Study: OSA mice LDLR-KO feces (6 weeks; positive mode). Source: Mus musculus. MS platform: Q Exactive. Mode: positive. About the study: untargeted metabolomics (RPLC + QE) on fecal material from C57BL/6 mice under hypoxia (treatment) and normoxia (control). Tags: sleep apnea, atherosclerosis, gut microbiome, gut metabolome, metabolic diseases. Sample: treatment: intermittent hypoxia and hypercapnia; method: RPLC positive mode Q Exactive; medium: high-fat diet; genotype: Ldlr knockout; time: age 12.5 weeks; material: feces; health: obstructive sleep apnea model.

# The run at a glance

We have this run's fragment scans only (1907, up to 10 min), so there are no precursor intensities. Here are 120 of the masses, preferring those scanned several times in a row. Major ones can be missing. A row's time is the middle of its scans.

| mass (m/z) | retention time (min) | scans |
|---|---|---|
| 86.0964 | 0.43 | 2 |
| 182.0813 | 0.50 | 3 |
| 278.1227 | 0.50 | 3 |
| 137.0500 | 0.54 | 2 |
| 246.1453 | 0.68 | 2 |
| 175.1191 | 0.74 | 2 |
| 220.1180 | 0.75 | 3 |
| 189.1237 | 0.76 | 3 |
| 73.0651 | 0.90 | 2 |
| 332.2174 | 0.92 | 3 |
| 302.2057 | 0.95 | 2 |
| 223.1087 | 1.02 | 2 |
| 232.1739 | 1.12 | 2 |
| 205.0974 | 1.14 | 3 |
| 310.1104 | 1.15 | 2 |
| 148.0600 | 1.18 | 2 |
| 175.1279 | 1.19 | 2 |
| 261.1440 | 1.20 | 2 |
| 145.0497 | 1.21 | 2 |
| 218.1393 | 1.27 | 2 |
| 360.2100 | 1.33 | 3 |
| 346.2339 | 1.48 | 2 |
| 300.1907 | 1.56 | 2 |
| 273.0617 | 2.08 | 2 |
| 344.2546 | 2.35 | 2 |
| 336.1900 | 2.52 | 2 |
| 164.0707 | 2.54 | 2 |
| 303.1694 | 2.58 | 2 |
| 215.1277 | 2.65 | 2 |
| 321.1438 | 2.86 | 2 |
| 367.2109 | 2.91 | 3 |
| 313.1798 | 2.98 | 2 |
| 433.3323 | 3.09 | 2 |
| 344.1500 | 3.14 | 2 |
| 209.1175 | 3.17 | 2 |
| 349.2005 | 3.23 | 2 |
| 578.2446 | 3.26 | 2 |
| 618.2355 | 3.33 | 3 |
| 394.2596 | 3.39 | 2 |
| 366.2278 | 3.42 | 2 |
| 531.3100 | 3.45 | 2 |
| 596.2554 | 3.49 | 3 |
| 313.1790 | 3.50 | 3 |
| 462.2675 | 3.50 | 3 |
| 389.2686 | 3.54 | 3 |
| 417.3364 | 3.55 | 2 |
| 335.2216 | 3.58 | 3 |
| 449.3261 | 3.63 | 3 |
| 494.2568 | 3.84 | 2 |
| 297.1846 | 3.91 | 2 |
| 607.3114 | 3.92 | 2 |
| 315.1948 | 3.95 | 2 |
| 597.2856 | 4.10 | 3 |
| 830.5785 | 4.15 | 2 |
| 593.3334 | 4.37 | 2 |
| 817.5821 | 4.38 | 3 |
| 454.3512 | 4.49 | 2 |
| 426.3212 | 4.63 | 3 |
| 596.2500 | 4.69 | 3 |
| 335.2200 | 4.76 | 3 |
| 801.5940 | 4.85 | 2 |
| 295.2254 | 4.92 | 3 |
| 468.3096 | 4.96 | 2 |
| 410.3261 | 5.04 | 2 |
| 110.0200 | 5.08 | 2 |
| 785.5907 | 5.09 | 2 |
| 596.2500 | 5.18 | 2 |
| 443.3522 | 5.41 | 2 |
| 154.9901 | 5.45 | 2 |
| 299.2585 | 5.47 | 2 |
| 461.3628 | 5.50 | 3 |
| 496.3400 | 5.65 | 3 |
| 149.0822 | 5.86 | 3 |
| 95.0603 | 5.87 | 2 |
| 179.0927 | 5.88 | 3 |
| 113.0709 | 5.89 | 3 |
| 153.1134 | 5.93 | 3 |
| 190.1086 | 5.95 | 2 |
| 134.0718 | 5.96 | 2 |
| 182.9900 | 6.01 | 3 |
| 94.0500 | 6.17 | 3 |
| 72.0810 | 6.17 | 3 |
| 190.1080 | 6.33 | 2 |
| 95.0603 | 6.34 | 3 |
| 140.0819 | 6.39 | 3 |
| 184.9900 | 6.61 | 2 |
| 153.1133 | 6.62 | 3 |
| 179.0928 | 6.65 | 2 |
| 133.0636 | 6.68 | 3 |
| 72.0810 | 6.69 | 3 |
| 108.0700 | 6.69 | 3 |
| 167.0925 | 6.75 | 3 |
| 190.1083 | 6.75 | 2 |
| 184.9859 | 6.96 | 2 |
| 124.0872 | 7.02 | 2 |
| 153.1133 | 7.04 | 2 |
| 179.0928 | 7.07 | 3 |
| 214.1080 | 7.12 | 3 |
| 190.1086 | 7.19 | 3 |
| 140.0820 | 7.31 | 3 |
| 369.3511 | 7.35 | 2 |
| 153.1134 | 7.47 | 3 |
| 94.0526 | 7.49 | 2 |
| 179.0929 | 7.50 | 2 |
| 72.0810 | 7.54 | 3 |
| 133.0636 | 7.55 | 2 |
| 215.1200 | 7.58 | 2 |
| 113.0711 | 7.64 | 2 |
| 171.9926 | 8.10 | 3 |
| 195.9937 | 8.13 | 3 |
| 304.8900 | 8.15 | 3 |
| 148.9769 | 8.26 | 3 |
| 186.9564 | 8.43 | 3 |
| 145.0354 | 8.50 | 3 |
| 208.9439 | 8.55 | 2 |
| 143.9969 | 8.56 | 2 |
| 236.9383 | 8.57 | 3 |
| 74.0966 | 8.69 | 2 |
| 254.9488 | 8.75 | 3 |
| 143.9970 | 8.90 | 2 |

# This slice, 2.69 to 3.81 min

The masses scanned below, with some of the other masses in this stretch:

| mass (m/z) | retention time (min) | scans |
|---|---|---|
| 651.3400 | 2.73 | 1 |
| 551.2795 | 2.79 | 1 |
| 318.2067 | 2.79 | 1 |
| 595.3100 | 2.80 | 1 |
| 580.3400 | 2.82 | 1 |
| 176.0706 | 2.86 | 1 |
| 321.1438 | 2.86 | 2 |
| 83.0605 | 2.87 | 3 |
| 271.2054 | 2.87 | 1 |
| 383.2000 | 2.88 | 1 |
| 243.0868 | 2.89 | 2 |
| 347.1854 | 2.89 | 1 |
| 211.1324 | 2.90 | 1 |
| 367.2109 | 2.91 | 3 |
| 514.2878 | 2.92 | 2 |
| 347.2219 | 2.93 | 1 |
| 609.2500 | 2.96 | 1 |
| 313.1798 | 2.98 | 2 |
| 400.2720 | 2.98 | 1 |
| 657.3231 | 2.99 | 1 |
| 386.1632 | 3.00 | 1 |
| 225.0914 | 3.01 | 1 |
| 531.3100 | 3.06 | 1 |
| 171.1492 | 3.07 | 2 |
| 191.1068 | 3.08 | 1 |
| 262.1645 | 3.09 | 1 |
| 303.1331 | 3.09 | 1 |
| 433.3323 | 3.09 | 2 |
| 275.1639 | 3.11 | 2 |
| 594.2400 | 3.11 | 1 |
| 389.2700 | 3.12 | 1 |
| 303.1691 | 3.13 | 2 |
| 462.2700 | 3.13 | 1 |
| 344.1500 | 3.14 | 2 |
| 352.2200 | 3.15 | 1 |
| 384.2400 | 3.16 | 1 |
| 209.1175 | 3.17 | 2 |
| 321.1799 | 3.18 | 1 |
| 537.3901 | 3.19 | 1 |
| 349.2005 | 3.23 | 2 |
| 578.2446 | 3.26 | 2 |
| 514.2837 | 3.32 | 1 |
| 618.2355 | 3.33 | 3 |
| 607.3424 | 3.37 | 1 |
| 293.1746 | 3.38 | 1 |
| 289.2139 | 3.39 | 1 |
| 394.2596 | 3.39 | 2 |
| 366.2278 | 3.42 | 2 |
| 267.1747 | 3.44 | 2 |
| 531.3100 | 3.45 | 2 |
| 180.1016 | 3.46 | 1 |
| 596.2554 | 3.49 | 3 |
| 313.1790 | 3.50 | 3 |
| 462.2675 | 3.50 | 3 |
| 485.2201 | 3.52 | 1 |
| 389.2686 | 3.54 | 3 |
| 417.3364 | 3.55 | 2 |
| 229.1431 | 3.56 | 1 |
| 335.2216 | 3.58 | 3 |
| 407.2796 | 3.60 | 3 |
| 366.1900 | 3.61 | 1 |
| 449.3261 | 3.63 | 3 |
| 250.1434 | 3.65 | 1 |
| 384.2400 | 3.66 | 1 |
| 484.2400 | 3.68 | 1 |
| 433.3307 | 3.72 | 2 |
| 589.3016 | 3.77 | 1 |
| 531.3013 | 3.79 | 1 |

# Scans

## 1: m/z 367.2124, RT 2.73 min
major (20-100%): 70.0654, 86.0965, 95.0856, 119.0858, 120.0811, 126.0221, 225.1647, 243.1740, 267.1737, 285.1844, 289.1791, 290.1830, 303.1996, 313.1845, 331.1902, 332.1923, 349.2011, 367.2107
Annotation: Losses from the precursor: H2O to 349.2011, 2 H2O to 331.1902. Fragments with one fitting formula: 120.0811 C8H10N+, 119.0858 C9H11+, 95.0856 C7H11+, 86.0965 C5H12N+, 70.0654 C4H8N+. Possible markers: 120.0811 (phenylalanine immonium), 86.0965 (leucine or isoleucine immonium), 70.0654 (proline immonium). Formula candidates: C21H27N4O2+ 0.37. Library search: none.

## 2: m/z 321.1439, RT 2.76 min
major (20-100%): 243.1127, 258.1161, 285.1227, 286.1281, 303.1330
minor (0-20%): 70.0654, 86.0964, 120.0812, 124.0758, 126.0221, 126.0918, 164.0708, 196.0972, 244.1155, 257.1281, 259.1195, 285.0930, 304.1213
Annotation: C16H21N2O5+; most likely C16H20N2O5 as [M+H]+. No structure assigned.
Assigned peaks:
- 303.1330: C16H19N2O4+ loss of H2O
- 285.1227: C16H17N2O3+ loss of 2 H2O
- 257.1281: C15H17N2O2+ loss of CH2O2 + H2O
- 243.1127: C14H15N2O2+ loss of C2H6O3
- 196.0972: C10H14NO3+
- 164.0708: C9H10NO2+
- 124.0758: C7H10NO+
- 86.0964: C5H12N+
- 70.0654: C4H8N+

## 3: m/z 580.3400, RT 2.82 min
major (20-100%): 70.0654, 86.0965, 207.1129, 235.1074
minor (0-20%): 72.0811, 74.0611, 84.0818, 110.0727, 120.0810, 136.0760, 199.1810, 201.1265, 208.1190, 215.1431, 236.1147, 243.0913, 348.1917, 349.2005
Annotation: C28H46N5O8+; most likely C28H45N5O8 as [M+H]+. No structure assigned.
Assigned peaks:
- 349.2005: C20H29O5+
- 348.1917: C18H26N3O4+
- 243.0913: C17H11N2+
- 235.1074: C12H15N2O3+
- 215.1431: C15H19O+
- 207.1129: C11H15N2O2+
- 201.1265: C14H17O+
- 199.1810: C11H23N2O+
- 136.0760: C8H10NO+
- 120.0810: C8H10N+
- 86.0965: C5H12N+
- 84.0818: C5H10N+
- 74.0611: C3H8NO+
- 72.0811: C4H10N+
- 70.0654: C4H8N+

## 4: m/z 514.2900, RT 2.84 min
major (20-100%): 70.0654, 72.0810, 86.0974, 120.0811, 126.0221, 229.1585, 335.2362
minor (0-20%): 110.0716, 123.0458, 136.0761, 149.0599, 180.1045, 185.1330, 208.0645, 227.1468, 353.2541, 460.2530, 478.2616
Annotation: Fragments with one fitting formula: 120.0811 C8H10N+, 86.0974 C5H12N+, 72.0810 C4H10N+, 70.0654 C4H8N+. Possible markers: 120.0811 (phenylalanine immonium), 86.0974 (leucine or isoleucine immonium), 70.0654 (proline immonium). No formula scored well. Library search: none.

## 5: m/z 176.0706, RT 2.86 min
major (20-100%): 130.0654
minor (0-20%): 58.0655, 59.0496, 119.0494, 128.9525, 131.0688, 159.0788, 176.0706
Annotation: C10H10NO2+; most likely C10H9NO2 as [M+H]+. No structure assigned.
Assigned peaks:
- 176.0706: C10H10NO2+ precursor
- 130.0654: C9H8N+ loss of CH2O2
- 119.0494: C8H7O+ loss of C2H3NO
Candidates for C10H9NO2 [M+H]+, with the chance of each:
- Indole-3-acetic acid, O=C(O)Cc1c[nH]c2ccccc12: 0.38
- none of these: 0.62

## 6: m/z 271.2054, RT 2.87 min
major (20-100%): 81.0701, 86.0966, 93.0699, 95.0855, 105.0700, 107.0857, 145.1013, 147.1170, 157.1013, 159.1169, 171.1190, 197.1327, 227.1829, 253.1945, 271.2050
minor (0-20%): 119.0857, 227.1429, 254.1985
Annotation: Putatively Dehydroepiandrosterone (C19H28O2, [M+H-H2O]+): CC12CCC3C(CC=C4CC(O)CCC43C)C1CCC2=O Isomers are not excluded.
Assigned peaks:
- 271.2050: C19H27O+ precursor
- 253.1945: C19H25+ loss of H2O
- 197.1327: C15H17+ loss of C4H10O
- 159.1169: C12H15+
- 157.1013: C12H13+
- 147.1170: C11H15+
- 145.1013: C11H13+
- 119.0857: C9H11+
- 107.0857: C8H11+
- 105.0700: C8H9+
- 95.0855: C7H11+
- 93.0699: C7H9+
- 81.0701: C6H9+

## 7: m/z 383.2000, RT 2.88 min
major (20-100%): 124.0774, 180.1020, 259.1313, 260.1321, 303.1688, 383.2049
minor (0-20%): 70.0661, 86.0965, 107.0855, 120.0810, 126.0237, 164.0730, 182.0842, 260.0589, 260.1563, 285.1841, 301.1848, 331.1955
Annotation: Fragments with one fitting formula: 120.0810 C8H10N+, 107.0855 C8H11+, 86.0965 C5H12N+, 70.0661 C4H8N+. Possible markers: 86.0965 (leucine or isoleucine immonium). Formula candidates: C19H31N2O4S+ 0.17. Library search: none.

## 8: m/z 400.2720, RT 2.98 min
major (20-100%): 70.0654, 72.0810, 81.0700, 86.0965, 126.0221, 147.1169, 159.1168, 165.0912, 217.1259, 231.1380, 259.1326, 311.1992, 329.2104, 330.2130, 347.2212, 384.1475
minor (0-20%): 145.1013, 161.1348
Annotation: Fragments with one fitting formula: 159.1168 C12H15+, 147.1169 C11H15+, 145.1013 C11H13+, 86.0965 C5H12N+, 81.0700 C6H9+, 72.0810 C4H10N+, 70.0654 C4H8N+. Possible markers: 86.0965 (leucine or isoleucine immonium), 70.0654 (proline immonium). No formula scored well. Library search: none.

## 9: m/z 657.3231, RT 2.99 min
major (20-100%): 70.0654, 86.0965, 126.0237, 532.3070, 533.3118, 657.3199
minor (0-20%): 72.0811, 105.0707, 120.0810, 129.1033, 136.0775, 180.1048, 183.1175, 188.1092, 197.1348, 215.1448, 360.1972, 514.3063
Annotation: Ion formula probably C27H45N8O11+. This spectrum alone may not be enough to confirm it.
Assigned peaks:
- 657.3199: C27H45N8O11+ precursor
- 532.3070: C22H42N7O8+
- 215.1448: C15H19O+
- 183.1175: C14H15+
- 129.1033: C6H13N2O+
- 120.0810: C8H10N+
- 105.0707: C8H9+
- 86.0965: C5H12N+
- 72.0811: C4H10N+
- 70.0654: C4H8N+

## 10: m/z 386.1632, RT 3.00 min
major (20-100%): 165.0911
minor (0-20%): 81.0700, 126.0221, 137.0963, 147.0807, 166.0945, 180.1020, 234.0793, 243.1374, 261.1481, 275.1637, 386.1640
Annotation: [M+H]+ of C18H27NO6S; best candidate, uncertain: alpha-CEHC taurine, Cc1c(C)c2c(c(C)c1O)CCC(C)(CCC(=O)NCCS(=O)(=O)O)O2.
Assigned peaks:
- 386.1640: C18H28NO6S+ precursor
- 275.1637: C17H23O3+
- 261.1481: C16H21O3+
- 234.0793: C9H16NO4S+
- 165.0911: C10H13O2+
- 126.0221: C2H8NO3S+
Candidates for C18H27NO6S [M+H]+, with the chance of each:
- alpha-CEHC taurine, Cc1c(C)c2c(c(C)c1O)CCC(C)(CCC(=O)NCCS(=O)(=O)O)O2: 0.68
- none of these: 0.32

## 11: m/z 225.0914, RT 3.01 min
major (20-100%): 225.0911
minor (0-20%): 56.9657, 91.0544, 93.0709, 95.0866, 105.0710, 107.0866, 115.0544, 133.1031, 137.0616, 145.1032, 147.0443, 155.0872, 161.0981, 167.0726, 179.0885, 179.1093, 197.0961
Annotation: Losses from the precursor: CO to 197.0961, C6H6 to 147.0443. Fragments with one fitting formula: 115.0544 C9H7+, 107.0866 C8H11+, 105.0710 C8H9+, 95.0866 C7H11+, 93.0709 C7H9+, 91.0544 C7H7+. Possible markers: 91.0544 (benzyl or tropylium). No formula scored well. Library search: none.

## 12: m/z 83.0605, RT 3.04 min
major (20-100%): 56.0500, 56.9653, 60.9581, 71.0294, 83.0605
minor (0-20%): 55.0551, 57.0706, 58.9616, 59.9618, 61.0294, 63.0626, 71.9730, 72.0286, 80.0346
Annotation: Composition C4H7N2+; not identified further. This scan alone may not settle the call.

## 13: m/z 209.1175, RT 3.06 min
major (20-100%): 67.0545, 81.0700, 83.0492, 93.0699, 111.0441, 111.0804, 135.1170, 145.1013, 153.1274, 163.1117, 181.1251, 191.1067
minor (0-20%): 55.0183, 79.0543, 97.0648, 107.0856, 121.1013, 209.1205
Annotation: Composition C12H17O3+; not identified further. This scan alone may not settle the call.
Assigned peaks:
- 191.1067: C12H15O2+ loss of H2O
- 163.1117: C11H15O+ loss of CH2O2
- 153.1274: C10H17O+ loss of C2O2
- 145.1013: C11H13+ loss of CH2O2 + H2O
- 135.1170: C10H15+ loss of C2H2O3
- 121.1013: C9H13+ loss of C3H4O3
- 111.0804: C7H11O+ loss of C5H6O2
- 111.0441: C6H7O2+ loss of C6H10O
- 107.0856: C8H11+
- 97.0648: C6H9O+
- 93.0699: C7H9+
- 83.0492: C5H7O+
- 81.0700: C6H9+
- 79.0543: C6H7+
- 67.0545: C5H7+
- 55.0183: C3H3O+

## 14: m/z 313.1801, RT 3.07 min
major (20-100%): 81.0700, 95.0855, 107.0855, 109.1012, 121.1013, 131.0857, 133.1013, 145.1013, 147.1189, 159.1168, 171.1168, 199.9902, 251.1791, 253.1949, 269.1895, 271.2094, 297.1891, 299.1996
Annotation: Losses from the precursor: CO2 to 269.1895. Fragments with one fitting formula: 159.1168 C12H15+, 145.1013 C11H13+, 133.1013 C10H13+, 131.0857 C10H11+, 121.1013 C9H13+, 109.1012 C8H13+, 107.0855 C8H11+, 95.0855 C7H11+, 81.0700 C6H9+. No formula scored well. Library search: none.

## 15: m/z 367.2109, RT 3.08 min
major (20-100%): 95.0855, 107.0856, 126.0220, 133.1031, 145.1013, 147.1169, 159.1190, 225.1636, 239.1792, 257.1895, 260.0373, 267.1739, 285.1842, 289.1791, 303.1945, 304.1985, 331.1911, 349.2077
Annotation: C20H31O6+; most likely C20H30O6 as [M+H]+. No structure assigned. This scan alone may not settle the call.
Assigned peaks:
- 331.1911: C20H27O4+ loss of 2 H2O
- 303.1945: C19H27O3+ loss of CH2O2 + H2O
- 289.1791: C18H25O3+ loss of C2H6O3
- 285.1842: C19H25O2+
- 267.1739: C19H23O+
- 257.1895: C18H25O+
- 239.1792: C18H23+
- 225.1636: C17H21+
- 147.1169: C11H15+
- 145.1013: C11H13+
- 107.0856: C8H11+
- 95.0855: C7H11+
Candidates for C20H30O6 [M+H]+, with the chance of each:
- CC1(C(=O)O)CCCC2(C)C1CCC13CC(CCC12O)C(O)(CO)C3=O: 0.07
- CC1(C(=O)O)CCCC2(C)C1C(C(=O)O)C13CC(CO)C(O)(CCC21)C3: 0.03
- none of these: 0.90

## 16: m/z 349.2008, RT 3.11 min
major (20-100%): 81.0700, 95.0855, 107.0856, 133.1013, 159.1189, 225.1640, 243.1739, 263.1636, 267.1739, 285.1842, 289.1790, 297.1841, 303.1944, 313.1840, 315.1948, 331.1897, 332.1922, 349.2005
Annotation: Composition C20H29O5+; not identified further.
Assigned peaks:
- 349.2005: C20H29O5+ precursor
- 331.1897: C20H27O4+ loss of H2O
- 303.1944: C19H27O3+ loss of CH2O2
- 289.1790: C18H25O3+ loss of C2H4O2
- 285.1842: C19H25O2+ loss of CH2O2 + H2O
- 267.1739: C19H23O+
- 263.1636: C16H23O3+ loss of C4H6O2
- 243.1739: C17H23O+
- 225.1640: C17H21+
- 133.1013: C10H13+
- 107.0856: C8H11+
- 95.0855: C7H11+
- 81.0700: C6H9+

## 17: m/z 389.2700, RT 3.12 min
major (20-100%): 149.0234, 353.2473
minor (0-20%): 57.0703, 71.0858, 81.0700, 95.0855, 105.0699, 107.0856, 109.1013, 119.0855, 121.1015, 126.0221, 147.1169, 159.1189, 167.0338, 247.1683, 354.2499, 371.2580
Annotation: C24H37O4+; most likely C24H36O4 as [M+H]+. No structure assigned.
Assigned peaks:
- 371.2580: C24H35O3+ loss of H2O
- 353.2473: C24H33O2+ loss of 2 H2O
- 247.1683: C16H23O2+
- 167.0338: C8H7O4+
- 149.0234: C8H5O3+
- 147.1169: C11H15+
- 121.1015: C9H13+
- 119.0855: C9H11+
- 109.1013: C8H13+
- 107.0856: C8H11+
- 105.0699: C8H9+
- 95.0855: C7H11+
- 81.0700: C6H9+
- 71.0858: C5H11+
- 57.0703: C4H9+

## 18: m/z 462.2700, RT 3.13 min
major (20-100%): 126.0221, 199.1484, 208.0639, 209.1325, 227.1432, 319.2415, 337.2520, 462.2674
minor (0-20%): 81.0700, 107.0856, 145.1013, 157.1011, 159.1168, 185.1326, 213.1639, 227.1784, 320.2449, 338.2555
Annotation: Ion formula probably C26H40NO4S+.
Assigned peaks:
- 462.2674: C26H40NO4S+ precursor
- 337.2520: C24H33O+
- 319.2415: C24H31+
- 227.1784: C17H23+
- 227.1432: C16H19O+
- 213.1639: C16H21+
- 209.1325: C16H17+
- 208.0639: C7H14NO4S+
- 199.1484: C15H19+
- 185.1326: C14H17+
- 159.1168: C12H15+
- 157.1011: C12H13+
- 145.1013: C11H13+
- 126.0221: C2H8NO3S+
- 107.0856: C8H11+
- 81.0700: C6H9+

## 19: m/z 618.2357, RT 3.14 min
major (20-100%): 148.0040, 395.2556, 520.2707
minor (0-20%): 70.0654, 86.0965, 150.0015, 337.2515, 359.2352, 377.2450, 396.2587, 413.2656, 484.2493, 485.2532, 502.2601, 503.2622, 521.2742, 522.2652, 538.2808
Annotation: [M+Na]+ of C26H45NO10S2; a weak lead is 3-Sulfocholyltaurine, CC(CCC(=O)NCCS(=O)(=O)O)C1CCC2C3C(O)CC4CC(OS(=O)(=O)O)CCC4(C)C3CC(O)C12C or something close to it. Likely class: Steroids and steroid derivatives.
Assigned peaks:
- 538.2808: C26H45NNaO7S+ loss of SO3
- 520.2707: C26H43NNaO6S+ loss of H2O4S
Candidates for C26H45NO10S2 [M+Na]+, with the chance of each:
- 3-Sulfocholyltaurine, CC(CCC(=O)NCCS(=O)(=O)O)C1CCC2C3C(O)CC4CC(OS(=O)(=O)O)CCC4(C)C3CC(O)C12C: 0.14
- CC(CCC(=O)NCCS(=O)(=O)O)C1CCC2C3C(OS(=O)(=O)O)CC4CC(O)CCC4(C)C3CC(O)C12C: 0.09
- CC(CCC(=O)NCCS(=O)(=O)O)C1CCC2C3C(OS(=O)(=O)O)C(O)C4CC(O)CCC4(C)C3CCC12C: 0.07
- none of these: 0.70

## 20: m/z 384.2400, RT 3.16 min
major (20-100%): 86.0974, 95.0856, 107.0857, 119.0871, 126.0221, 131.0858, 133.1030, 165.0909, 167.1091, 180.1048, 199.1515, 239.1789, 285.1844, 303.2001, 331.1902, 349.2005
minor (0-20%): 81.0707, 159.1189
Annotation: Composition C20H34NO6+; not identified further.
Assigned peaks:
- 349.2005: C20H29O5+ loss of H2O + NH3
- 331.1902: C20H27O4+ loss of 2 H2O + NH3
- 285.1844: C19H25O2+
- 239.1789: C18H23+
- 165.0909: C10H13O2+
- 131.0858: C10H11+
- 107.0857: C8H11+
- 95.0856: C7H11+
- 81.0707: C6H9+

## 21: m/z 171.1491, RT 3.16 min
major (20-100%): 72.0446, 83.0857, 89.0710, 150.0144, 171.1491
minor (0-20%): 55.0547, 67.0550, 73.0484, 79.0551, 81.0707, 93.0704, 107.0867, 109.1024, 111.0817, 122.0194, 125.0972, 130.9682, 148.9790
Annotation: [M+H]+ of C9H18N2O; best candidate, uncertain: 3-Cyclohexyl-1,1-dimethylurea, CN(C)C(=O)NC1CCCCC1.
Assigned peaks:
- 171.1491: C9H19N2O+ precursor
- 109.1024: C8H13+ loss of CH6N2O
- 107.0867: C8H11+
- 89.0710: C3H9N2O+ loss of C6H10
- 83.0857: C6H11+ loss of C3H8N2O
- 72.0446: C3H6NO+ loss of C6H13N
- 55.0547: C4H7+
Candidates for C9H18N2O [M+H]+, with the chance of each:
- 3-Cyclohexyl-1,1-dimethylurea, CN(C)C(=O)NC1CCCCC1: 0.62
- none of these: 0.38

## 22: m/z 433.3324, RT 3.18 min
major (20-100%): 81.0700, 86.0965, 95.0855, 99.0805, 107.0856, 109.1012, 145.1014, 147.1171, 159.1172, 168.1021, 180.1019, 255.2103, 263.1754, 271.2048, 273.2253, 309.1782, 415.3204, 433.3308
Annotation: Losses from the precursor: H2O to 415.3204. Fragments with one fitting formula: 159.1172 C12H15+, 147.1171 C11H15+, 145.1014 C11H13+, 109.1012 C8H13+, 107.0856 C8H11+, 95.0855 C7H11+, 86.0965 C5H12N+, 81.0700 C6H9+. Possible markers: 86.0965 (leucine or isoleucine immonium). No formula scored well. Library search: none.

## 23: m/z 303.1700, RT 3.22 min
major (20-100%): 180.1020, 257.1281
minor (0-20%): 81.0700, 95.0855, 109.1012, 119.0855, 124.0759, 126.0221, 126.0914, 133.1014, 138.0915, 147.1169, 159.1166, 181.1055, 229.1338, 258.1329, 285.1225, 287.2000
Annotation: Ion formula probably C17H23N2O3+. This scan alone may not settle the call.
Assigned peaks:
- 257.1281: C15H17N2O2+ loss of C2H6O
- 229.1338: C14H17N2O+ loss of C3H6O2
- 180.1020: C10H14NO2+
- 138.0915: C8H12NO+
- 124.0759: C7H10NO+
- 95.0855: C7H11+

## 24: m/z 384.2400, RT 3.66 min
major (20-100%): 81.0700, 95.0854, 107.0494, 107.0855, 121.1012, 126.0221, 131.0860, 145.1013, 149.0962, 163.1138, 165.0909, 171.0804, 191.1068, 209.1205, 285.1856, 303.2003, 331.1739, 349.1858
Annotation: Composition C20H34NO6+; not identified further.
Assigned peaks:
- 285.1856: C19H25O2+
- 191.1068: C12H15O2+
- 171.0804: C12H11O+
- 165.0909: C10H13O2+
- 149.0962: C10H13O+
- 145.1013: C11H13+
- 131.0860: C10H11+
- 121.1012: C9H13+
- 107.0855: C8H11+
- 107.0494: C7H7O+
- 95.0854: C7H11+
- 81.0700: C6H9+

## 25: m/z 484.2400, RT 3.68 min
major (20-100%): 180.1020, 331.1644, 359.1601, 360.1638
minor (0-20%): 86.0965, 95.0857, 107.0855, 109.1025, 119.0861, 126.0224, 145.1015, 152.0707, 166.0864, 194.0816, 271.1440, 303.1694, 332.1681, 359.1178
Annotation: C26H34N3O6+; most likely C26H33N3O6 as [M+H]+. No structure assigned. Likely class: Tetrapyrroles and derivatives.
Assigned peaks:
- 359.1601: C19H23N2O5+
- 331.1644: C18H23N2O4+
- 303.1694: C17H23N2O3+
- 271.1440: C16H19N2O2+
- 194.0816: C10H12NO3+
- 180.1020: C10H14NO2+
- 166.0864: C9H12NO2+
- 152.0707: C8H10NO2+
- 145.1015: C11H13+
- 119.0861: C9H11+
- 109.1025: C8H13+
- 107.0855: C8H11+
- 95.0857: C7H11+
- 86.0965: C5H12N+

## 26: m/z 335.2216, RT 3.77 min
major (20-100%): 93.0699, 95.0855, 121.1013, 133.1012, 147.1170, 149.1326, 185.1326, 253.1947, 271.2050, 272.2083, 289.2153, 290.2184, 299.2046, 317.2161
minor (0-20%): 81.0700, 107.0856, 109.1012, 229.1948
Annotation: C20H31O4+; most likely C20H30O4 as [M+H]+. No structure assigned.
Assigned peaks:
- 289.2153: C19H29O2+ loss of CH2O2
- 271.2050: C19H27O+ loss of CH2O2 + H2O
- 253.1947: C19H25+
- 229.1948: C17H25+
- 185.1326: C14H17+
- 149.1326: C11H17+
- 147.1170: C11H15+
- 133.1012: C10H13+
- 121.1013: C9H13+
- 109.1012: C8H13+
- 107.0856: C8H11+
- 95.0855: C7H11+
- 93.0699: C7H9+
- 81.0700: C6H9+
Candidates for C20H30O4 [M+H]+, with the chance of each:
- Agathic acid, C=C1CCC2C(C)(C(=O)O)CCCC2(C)C1CCC(C)=CC(=O)O: 0.17
- C=CC1(C)CC(O)C2(CCC3C(C)(C(=O)O)CCCC3(C)C2=O)C1: 0.11
- CC1(C(=O)O)CCCC2(C)C3CCC4CC3(CCC12)CC4C(=O)O: 0.07
- none of these: 0.65

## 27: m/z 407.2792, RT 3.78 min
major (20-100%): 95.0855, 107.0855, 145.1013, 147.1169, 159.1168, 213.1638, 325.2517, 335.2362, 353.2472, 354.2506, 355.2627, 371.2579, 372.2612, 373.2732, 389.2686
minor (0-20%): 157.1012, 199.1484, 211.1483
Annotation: [M+H]+ of C24H38O5. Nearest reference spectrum 3-alpha-7-beta-12-keto, CC(CCC(=O)O)C1CCC2C3C(O)CC4CC(O)CCC4(C)C3CC(=O)C12C; the fit is partial, so an isomer is as likely.
Assigned peaks:
- 389.2686: C24H37O4+ loss of H2O
- 371.2579: C24H35O3+ loss of 2 H2O
- 353.2472: C24H33O2+ loss of 3 H2O
- 335.2362: C24H31O+
- 325.2517: C23H33O+
- 213.1638: C16H21+
- 211.1483: C16H19+
- 199.1484: C15H19+
- 159.1168: C12H15+
- 157.1012: C12H13+
- 147.1169: C11H15+
- 145.1013: C11H13+
- 107.0855: C8H11+

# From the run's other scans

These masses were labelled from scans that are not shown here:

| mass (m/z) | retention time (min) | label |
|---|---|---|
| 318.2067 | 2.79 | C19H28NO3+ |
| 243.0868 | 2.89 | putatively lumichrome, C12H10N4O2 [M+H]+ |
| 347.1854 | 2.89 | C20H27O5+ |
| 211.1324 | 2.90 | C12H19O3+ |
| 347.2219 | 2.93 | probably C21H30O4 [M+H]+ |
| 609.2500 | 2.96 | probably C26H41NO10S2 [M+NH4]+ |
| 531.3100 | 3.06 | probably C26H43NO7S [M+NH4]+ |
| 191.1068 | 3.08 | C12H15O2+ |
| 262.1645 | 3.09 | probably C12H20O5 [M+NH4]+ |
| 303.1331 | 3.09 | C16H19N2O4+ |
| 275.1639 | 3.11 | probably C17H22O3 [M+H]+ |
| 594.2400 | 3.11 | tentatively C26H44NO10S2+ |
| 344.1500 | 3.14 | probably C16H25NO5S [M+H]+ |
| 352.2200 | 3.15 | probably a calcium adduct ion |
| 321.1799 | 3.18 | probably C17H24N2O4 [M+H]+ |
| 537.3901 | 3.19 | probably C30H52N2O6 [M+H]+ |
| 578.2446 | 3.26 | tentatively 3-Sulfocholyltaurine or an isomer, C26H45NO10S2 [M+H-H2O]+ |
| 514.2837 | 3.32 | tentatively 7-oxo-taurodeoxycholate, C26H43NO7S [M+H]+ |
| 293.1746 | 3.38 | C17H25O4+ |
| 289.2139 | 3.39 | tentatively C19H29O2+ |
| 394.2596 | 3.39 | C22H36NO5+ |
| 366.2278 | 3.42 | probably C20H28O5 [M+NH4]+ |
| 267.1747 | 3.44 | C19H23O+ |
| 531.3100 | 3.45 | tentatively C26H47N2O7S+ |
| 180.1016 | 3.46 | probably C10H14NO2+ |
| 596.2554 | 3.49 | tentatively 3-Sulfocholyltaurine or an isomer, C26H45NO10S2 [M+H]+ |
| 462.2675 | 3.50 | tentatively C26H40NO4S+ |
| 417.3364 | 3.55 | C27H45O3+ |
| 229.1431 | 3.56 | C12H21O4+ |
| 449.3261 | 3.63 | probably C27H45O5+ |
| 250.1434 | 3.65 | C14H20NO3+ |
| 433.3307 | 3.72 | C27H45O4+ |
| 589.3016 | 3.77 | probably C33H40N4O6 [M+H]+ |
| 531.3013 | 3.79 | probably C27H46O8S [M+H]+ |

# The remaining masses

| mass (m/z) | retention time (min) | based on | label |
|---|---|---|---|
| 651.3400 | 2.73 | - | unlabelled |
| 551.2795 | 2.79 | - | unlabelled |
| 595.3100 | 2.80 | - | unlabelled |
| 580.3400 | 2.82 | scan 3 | probably C28H45N5O8 [M+H]+ |
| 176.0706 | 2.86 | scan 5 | probably C10H9NO2 [M+H]+ |
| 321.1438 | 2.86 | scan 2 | probably C16H20N2O5 [M+H]+ |
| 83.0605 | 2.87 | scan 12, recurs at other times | probably C4H7N2+ (perhaps background, or a peak's tail) |
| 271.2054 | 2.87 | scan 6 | putatively Dehydroepiandrosterone, C19H28O2 [M+H-H2O]+ |
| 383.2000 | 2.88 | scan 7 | unlabelled |
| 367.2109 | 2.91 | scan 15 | probably C20H30O6 [M+H]+ |
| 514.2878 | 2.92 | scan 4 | unlabelled |
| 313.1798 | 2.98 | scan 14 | unlabelled |
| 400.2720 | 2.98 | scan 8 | unlabelled |
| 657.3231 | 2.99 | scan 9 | tentatively C27H45N8O11+ |
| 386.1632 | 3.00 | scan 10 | tentatively alpha-CEHC taurine, C18H27NO6S [M+H]+ |
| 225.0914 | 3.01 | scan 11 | unlabelled |
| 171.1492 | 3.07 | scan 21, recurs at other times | tentatively 3-Cyclohexyl-1,1-dimethylurea, C9H18N2O [M+H]+ (perhaps background, or a peak's tail) |
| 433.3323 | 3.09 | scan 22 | unlabelled |
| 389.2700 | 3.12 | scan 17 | probably C24H36O4 [M+H]+ |
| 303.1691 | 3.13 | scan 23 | tentatively C17H23N2O3+ |
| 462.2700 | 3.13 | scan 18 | tentatively C26H40NO4S+ |
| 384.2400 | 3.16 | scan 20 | C20H34NO6+ |
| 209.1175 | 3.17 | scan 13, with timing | probably [M+H-2H2O]+ of the molecule that gives 262.1645 (C12H20O5) |
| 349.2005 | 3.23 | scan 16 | C20H29O5+ |
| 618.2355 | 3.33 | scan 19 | tentatively 3-Sulfocholyltaurine or an isomer, C26H45NO10S2 [M+Na]+ |
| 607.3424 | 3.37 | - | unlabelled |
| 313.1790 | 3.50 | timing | probably [M+H-2H2O]+ of the molecule that gives 366.2278 (C20H28O5) |
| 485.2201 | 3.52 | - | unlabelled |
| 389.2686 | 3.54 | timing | probably [M+H-H2O]+ of the molecule that gives 407.2796 (tentatively 3-alpha-7-beta-12-keto or an isomer) |
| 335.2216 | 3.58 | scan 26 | probably C20H30O4 [M+H]+ |
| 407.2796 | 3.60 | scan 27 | tentatively 3-alpha-7-beta-12-keto or an isomer, C24H38O5 [M+H]+ |
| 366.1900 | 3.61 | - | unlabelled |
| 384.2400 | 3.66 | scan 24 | C20H34NO6+ |
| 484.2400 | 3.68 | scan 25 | probably C26H33N3O6 [M+H]+ |

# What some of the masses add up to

- At 3.09 min, 2 masses probably come from one molecule, C12H20O5: 262.1645 [M+NH4]+ and 209.1175 [M+H-2H2O]+.
- At 3.42 min, 2 masses probably come from one molecule, C20H28O5: 366.2278 [M+NH4]+ and 313.1790 [M+H-2H2O]+.
- At 3.60 min, 2 masses probably come from one molecule, tentatively 3-alpha-7-beta-12-keto or an isomer (C24H38O5): 407.2796 [M+H]+ and 389.2686 [M+H-H2O]+.